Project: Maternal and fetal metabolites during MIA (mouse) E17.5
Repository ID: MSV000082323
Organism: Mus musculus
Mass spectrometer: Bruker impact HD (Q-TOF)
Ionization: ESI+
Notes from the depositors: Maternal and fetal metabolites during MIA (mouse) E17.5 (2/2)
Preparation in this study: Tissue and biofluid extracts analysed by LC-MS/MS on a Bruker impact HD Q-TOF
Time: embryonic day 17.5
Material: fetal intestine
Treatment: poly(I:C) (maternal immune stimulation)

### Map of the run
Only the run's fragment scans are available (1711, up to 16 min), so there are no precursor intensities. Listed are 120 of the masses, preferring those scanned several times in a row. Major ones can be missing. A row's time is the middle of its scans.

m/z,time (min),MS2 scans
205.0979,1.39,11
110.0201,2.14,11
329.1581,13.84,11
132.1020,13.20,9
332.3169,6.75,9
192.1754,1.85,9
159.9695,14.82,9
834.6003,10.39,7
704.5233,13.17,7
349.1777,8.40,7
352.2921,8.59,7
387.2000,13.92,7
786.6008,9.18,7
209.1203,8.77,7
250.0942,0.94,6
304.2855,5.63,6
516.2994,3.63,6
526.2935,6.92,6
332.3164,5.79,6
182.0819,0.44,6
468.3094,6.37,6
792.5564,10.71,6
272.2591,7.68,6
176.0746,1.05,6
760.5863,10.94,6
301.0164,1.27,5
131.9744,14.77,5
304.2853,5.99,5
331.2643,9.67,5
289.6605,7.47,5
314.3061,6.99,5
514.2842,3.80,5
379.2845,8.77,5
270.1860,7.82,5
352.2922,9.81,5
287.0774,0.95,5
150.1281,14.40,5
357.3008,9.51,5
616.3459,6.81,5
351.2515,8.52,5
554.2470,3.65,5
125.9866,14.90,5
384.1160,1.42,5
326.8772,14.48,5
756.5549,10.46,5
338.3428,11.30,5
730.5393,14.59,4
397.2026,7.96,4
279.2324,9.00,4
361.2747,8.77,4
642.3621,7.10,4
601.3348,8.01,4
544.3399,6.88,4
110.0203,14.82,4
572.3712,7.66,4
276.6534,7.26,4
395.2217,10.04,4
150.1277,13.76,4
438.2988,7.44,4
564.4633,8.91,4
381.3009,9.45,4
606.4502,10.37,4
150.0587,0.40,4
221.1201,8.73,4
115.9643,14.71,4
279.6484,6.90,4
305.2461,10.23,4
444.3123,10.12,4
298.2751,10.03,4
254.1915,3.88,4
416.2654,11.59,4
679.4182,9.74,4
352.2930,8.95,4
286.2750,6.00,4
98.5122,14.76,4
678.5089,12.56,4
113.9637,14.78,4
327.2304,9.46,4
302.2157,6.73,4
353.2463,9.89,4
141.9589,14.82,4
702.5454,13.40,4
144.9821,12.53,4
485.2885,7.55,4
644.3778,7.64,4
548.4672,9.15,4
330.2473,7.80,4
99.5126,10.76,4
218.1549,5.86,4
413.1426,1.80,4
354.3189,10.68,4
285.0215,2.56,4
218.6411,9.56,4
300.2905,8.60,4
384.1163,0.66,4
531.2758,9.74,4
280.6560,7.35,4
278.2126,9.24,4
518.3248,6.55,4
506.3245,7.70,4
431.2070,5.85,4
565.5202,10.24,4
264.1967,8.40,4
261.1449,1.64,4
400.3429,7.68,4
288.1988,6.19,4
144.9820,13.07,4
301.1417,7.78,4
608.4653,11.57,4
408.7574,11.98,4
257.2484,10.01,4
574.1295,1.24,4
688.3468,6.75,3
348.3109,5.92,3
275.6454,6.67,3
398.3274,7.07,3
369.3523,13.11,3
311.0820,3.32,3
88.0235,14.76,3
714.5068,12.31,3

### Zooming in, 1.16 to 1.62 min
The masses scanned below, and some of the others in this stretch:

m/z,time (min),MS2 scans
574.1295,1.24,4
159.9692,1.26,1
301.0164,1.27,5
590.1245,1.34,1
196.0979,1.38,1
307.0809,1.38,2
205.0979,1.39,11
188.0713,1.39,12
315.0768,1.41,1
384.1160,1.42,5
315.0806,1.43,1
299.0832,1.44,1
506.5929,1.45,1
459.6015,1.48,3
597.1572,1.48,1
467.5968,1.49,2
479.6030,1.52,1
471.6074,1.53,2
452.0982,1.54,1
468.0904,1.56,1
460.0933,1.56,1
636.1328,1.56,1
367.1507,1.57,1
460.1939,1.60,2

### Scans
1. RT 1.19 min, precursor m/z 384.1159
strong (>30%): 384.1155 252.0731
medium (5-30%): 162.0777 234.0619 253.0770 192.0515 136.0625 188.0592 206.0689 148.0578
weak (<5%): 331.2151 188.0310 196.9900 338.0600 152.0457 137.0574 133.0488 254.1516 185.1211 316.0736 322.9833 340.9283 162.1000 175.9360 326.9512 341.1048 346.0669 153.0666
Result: Marker ions: 136.0625 protonated adenine. Tentative: S-N6-succinyladenosine (C14H17N5O8, [M+H]+), O=C(O)CC(Nc1ncnc2c1ncn2C1OC(CO)C(O)C1O)C(=O)O, or a close isomer. (Nucleosides, nucleotides, and analogues / Purine nucleosides)

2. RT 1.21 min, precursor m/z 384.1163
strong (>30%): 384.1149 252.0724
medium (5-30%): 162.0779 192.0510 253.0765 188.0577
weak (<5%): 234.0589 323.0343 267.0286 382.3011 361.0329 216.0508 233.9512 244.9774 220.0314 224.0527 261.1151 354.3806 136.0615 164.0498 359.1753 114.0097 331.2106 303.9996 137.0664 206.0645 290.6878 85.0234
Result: Assigned ions: 188.0577 C8H6N5O+, 162.0779 C7H8N5+. Tentative: S-N6-succinyladenosine (C14H17N5O8, [M+H]+), OC(=O)CC(Nc1ncnc2c1ncn2C1OC(CO)C(O)C1O)C(=O)O, or a close isomer. Belongs to Nucleosides, nucleotides, and analogues / Purine nucleosides.

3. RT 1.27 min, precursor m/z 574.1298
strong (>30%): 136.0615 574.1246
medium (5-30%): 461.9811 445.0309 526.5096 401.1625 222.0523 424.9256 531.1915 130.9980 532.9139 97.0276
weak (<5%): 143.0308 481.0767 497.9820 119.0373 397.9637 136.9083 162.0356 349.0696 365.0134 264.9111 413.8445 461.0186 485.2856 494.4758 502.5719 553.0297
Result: Fragment formulas: 481.0767 C18H18N4O10P+, 130.9980 C4H3O5+. Ion C19H25N7O12P+, likely [M+H]+ of C19H24N7O12P; structure open. (p = 0.79).
Chance of each structure for C19H24N7O12P [M+H]+: Nc1ncnc2c1ncn2C1OC(CO)C(OP(=O)(O)OCC2OC(n3ccc(=O)[nH]c3=O)C(O)C2O)C1O 0.22; Uridylyladenosine, Nc1ncnc2c1ncn2C1OC(COP(=O)(O)OC2C(CO)OC(n3ccc(=O)[nH]c3=O)C2O)C(O)C1O 0.13; Nc1ncnc2c1ncn2C1OC(COP(=O)(O)OC2C(O)C(CO)OC2n2ccc(O)nc2=O)C(O)C1O 0.09; Nc1ncnc2c1ncn2C1OC(CC(OP(=O)(O)O)C2OC(n3ccc(=O)[nH]c3=O)C(O)C2O)C(O)C1O 0.03; something else 0.53

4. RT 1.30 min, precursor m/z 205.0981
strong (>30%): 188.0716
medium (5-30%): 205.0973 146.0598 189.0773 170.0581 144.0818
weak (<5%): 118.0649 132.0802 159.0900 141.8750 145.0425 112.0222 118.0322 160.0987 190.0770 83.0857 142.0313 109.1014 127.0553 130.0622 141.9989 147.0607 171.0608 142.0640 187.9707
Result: Fragments: 188.0716 C11H10NO2+, 146.0598 C9H8NO+, 144.0818 C10H10N+, 118.0649 C8H8N+. [M+H]+ of Tryptophan (C11H12N2O2); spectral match. NC(Cc1c[nH]c2ccccc12)C(=O)O Could also be O=C(O)CNCc1c[nH]c2ccccc12. (Indoles and derivatives)

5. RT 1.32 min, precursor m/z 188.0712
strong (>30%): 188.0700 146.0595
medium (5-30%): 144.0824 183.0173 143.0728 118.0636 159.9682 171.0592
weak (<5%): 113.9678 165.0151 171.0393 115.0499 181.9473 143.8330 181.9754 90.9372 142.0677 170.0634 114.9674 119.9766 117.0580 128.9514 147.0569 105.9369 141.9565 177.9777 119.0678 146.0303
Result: Comes out with scan 4, and together they fit one molecule, C11H12N2O2, as [M+H]+ there and [M+H-NH3]+ here. The ion is then C11H10NO2+.

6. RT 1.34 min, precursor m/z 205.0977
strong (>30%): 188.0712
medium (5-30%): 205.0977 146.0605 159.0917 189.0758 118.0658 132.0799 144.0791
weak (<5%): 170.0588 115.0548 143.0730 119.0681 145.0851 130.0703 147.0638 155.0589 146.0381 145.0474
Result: Fragments: 188.0712 C11H10NO2+, 159.0917 C10H11N2+, 146.0605 C9H8NO+. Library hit: Tryptophan; C11H12N2O2; [M+H]+; NC(Cc1c[nH]c2ccccc12)C(=O)O. Alternative with the same formula: O=C(O)CNCc1c[nH]c2ccccc12. (Indoles and derivatives)

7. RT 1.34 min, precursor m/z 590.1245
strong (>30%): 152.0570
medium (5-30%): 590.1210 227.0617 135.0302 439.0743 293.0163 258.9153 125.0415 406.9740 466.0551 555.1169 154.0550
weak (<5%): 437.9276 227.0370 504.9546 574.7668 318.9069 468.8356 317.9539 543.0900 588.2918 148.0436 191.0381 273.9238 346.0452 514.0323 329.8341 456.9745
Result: Ion C19H25N7O13P+, likely [M+H]+ of C19H24N7O13P; structure open. (p = 0.72). Likely class: Purine nucleotides.
Chance of each structure for C19H24N7O13P [M+H]+: N=c1nc(O)c2ncn(C3OC(COP(=O)(O)OC4C(O)C(CO)OC4n4ccc(O)nc4=O)C(O)C3O)c2[nH]1 0.19; Nc1nc2c(ncn2C2OC(CO)C(OP(=O)(O)OCC3OC(n4ccc(=O)[nH]c4=O)C(O)C3O)C2O)c(=O)[nH]1 0.14; Nc1nc2c(ncn2C2OC(CO)C(OP(=O)(O)OC3C(CO)OC(n4ccc(=O)[nH]c4=O)C3O)C2O)c(=O)[nH]1 0.07; Nc1nc2c(ncn2C2OC(CO)C(OP(=O)(O)OC3C(O)C(CO)OC3n3ccc(=O)[nH]c3=O)C2O)c(=O)[nH]1 0.07; Nc1nc2c(ncn2C2OC(CO)C(O)C2OP(=O)(O)OC2C(CO)OC(n3ccc(=O)[nH]c3=O)C2O)c(=O)[nH]1 0.06; something else 0.47

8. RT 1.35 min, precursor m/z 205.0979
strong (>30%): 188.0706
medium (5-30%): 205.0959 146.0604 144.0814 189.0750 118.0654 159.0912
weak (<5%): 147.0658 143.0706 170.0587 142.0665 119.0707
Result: Peaks explained: 188.0706 C11H10NO2+, 146.0604 C9H8NO+. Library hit: Tryptophan; C11H12N2O2; [M+H]+; NC(Cc1c[nH]c2ccccc12)C(=O)O. Could also be O=C(O)CNCc1c[nH]c2ccccc12. Compound class: Organoheterocyclic compounds / Indoles and derivatives.

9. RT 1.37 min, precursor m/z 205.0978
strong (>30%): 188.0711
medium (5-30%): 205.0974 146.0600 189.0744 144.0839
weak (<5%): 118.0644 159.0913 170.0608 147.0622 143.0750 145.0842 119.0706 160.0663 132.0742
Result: Neutral losses: H3N (ammonia) to 188.0711, CH2O2 (formic acid (or H2O + CO)) to 159.0913. Characteristic ions: 159.0913 tryptophan immonium. [M+H]+, C11H12N2O2, NC(Cc1c[nH]c2ccccc12)C(=O)O, Tryptophan [level 2] Could also be O=C(O)CNCc1c[nH]c2ccccc12. (Organoheterocyclic compounds > Indoles and derivatives)

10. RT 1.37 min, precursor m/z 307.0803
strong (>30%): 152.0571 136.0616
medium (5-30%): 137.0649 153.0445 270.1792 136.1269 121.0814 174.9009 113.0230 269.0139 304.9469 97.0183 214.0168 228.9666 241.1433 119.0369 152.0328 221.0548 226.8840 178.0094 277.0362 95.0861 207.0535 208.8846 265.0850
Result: Small ions: 113.0230 C5H5O3+, 95.0861 C7H11+.

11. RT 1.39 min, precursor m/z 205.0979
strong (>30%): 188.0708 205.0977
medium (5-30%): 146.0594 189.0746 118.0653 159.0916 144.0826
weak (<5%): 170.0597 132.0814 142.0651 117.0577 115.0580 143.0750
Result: Peaks explained: 188.0708 C11H10NO2+, 159.0916 C10H11N2+, 146.0594 C9H8NO+, 118.0653 C8H8N+. [M+H]+ of Tryptophan (C11H12N2O2); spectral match. C(N)(Cc1c[nH]c2ccccc12)C(=O)O The spectrum does not separate it from O=C(O)CNCc1c[nH]c2ccccc12. Compound class: Organoheterocyclic compounds / Indoles and derivatives.

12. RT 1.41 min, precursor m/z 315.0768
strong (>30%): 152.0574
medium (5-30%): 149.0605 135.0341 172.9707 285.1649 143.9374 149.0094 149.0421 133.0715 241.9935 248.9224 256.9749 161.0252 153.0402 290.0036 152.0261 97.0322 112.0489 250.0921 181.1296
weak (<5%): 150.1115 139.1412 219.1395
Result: Tentative formulas, best first: C11H15N4O5S+, score 0.14.

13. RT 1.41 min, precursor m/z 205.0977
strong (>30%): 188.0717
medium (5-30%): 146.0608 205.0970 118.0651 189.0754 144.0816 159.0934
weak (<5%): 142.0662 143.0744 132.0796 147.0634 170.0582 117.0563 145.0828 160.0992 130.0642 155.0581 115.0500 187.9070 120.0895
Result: Peaks explained: 188.0717 C11H10NO2+, 146.0608 C9H8NO+, 144.0816 C10H10N+, 118.0651 C8H8N+. Putatively Tryptophan (C11H12N2O2, [M+H]+): NC(Cc1c[nH]c2ccccc12)C(=O)O The isomer O=C(O)CNCc1c[nH]c2ccccc12 fits about as well. Belongs to Indoles and derivatives.

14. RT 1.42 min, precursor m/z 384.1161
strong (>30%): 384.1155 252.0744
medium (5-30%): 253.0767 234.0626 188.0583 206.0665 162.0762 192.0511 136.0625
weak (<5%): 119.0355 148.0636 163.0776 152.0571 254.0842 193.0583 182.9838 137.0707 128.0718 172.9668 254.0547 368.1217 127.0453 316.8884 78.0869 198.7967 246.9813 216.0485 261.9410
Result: Fragment formulas: 162.0762 C6H12NO4+, 136.0625 C5H6N5+. S-N6-succinyladenosine, C14H17N5O8, [M+H]+, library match (level 2). SMILES O=C(O)CC(Nc1ncnc2c1ncn2C1OC(CO)C(O)C1O)C(=O)O. Belongs to Purine nucleosides.

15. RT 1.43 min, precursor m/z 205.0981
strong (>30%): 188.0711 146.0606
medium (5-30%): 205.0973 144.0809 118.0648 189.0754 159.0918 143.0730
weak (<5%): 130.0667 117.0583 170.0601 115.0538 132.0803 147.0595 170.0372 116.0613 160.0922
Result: Peaks explained: 188.0711 C11H10NO2+, 146.0606 C9H8NO+, 144.0809 C10H10N+. Neutral formula C11H12N2O2 ([M+H]+); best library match Tryptophan, SMILES NC(Cc1c[nH]c2ccccc12)C(=O)O. Could also be O=C(O)CNCc1c[nH]c2ccccc12. Belongs to Organoheterocyclic compounds / Indoles and derivatives.

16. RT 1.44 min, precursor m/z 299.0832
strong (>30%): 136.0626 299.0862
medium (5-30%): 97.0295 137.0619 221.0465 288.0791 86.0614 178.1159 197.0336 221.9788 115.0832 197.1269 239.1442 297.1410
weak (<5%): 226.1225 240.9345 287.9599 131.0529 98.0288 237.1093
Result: Small ions: 97.0295 C5H5O2+. Tentative formulas, best first: C16H12FN2O3+, score 0.17.

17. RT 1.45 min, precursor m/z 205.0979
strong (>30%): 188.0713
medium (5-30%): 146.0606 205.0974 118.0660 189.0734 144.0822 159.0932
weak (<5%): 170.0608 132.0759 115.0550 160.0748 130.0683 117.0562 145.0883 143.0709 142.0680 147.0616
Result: The precursor loses H3N (ammonia) to 188.0713. Putatively Tryptophan (C11H12N2O2, [M+H]+): NC(Cc1c[nH]c2ccccc12)C(=O)O Could also be O=C(O)CNCc1c[nH]c2ccccc12. Class: Organoheterocyclic compounds / Indoles and derivatives.

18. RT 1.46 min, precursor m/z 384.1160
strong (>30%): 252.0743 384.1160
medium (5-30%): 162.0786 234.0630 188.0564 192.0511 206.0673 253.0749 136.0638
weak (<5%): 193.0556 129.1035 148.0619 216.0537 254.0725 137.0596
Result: Assigned product ions: 234.0630 C9H8N5O3+, 162.0786 C7H8N5+, 148.0619 C6H6N5+. Level 2: S-N6-succinyladenosine | C14H17N5O8 | [M+H]+ | O=C(O)CC(Nc1ncnc2c1ncn2C1OC(CO)C(O)C1O)C(=O)O. (Nucleosides, nucleotides, and analogues / Purine nucleosides)

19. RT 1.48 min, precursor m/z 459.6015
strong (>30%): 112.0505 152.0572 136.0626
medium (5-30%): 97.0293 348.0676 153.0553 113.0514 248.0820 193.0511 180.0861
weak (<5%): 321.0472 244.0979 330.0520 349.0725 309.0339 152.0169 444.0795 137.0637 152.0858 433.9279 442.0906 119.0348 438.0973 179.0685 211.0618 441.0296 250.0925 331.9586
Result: Small ions: 153.0553 C8H9O3+, 97.0293 C5H5O2+.

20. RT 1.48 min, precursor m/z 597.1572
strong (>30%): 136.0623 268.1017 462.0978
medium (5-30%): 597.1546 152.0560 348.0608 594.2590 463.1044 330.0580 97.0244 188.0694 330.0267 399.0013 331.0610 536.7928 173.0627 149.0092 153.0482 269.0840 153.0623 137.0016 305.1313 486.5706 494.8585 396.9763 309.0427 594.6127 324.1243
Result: Best ion formula, uncertain: C20H26N10O10P+. (p = 0.58). Likely class: Purine nucleotides.
Chance of each structure for C20H25N10O10P [M+H]+: Nc1ncnc2c1ncn2C1OC(COP(=O)(O)OC2C(CO)OC(n3cnc4c(N)ncnc43)C2O)C(O)C1O 0.14; Nc1nc2c(ncn2C2OC(CO)C(O)C2OP(=O)(O)OCC2OC(n3cnc4c(N)ncnc43)CC2O)c(=O)[nH]1 0.09; Nc1ncnc2c1ncn2C1OC(COP(=O)(O)OC2C(O)C(CO)OC2n2cnc3c(N)ncnc32)C(O)C1O 0.06; Nc1nc2c(ncn2C2OC(CO)CC2OP(=O)(O)COC2OC(n3cnc4c(N)ncnc43)C(O)C2O)c(=O)[nH]1 0.04; Nc1nc2c(ncn2C2OC(COP(=O)(O)OC3CC(n4cnc5c(N)ncnc54)OC3CO)C(O)C2O)c(=O)[nH]1 0.04; something else 0.63

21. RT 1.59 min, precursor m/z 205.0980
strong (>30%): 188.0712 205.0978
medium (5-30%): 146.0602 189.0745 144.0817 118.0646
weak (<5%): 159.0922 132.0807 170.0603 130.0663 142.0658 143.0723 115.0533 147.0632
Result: Neutral formula C11H12N2O2 ([M+H]+); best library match Tryptophan, SMILES NC(Cc1c[nH]c2ccccc12)C(=O)O. Ambiguous: O=C(O)CNCc1c[nH]c2ccccc12 fits too. Compound class: Indoles and derivatives.

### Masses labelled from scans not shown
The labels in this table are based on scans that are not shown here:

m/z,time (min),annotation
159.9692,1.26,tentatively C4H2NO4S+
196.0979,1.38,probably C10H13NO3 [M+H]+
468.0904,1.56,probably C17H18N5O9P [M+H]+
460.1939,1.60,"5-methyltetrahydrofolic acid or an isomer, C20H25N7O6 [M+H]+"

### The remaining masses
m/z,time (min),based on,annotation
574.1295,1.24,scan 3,probably C19H24N7O12P [M+H]+
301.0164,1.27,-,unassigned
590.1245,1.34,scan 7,probably C19H24N7O13P [M+H]+
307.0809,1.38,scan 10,unassigned
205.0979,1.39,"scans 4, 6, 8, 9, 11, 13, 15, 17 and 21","putatively Tryptophan or an isomer, C11H12N2O2 [M+H]+"
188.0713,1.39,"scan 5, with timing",probably [M+H-NH3]+ of the molecule that gives 205.0979 (putatively Tryptophan or an isomer)
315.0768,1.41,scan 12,unassigned
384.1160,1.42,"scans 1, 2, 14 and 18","putatively S-N6-succinyladenosine, C14H17N5O8 [M+H]+"
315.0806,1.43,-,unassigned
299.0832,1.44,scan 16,unassigned
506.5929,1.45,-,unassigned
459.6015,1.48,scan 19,unassigned
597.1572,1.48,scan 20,tentatively C20H26N10O10P+
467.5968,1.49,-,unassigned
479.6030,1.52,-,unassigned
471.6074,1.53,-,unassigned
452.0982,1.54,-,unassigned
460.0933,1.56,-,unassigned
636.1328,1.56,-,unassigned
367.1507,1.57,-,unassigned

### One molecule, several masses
- At 1.39 min, 2 masses probably come from one molecule, putatively Tryptophan or an isomer (C11H12N2O2): 205.0979 [M+H]+ and 188.0713 [M+H-NH3]+.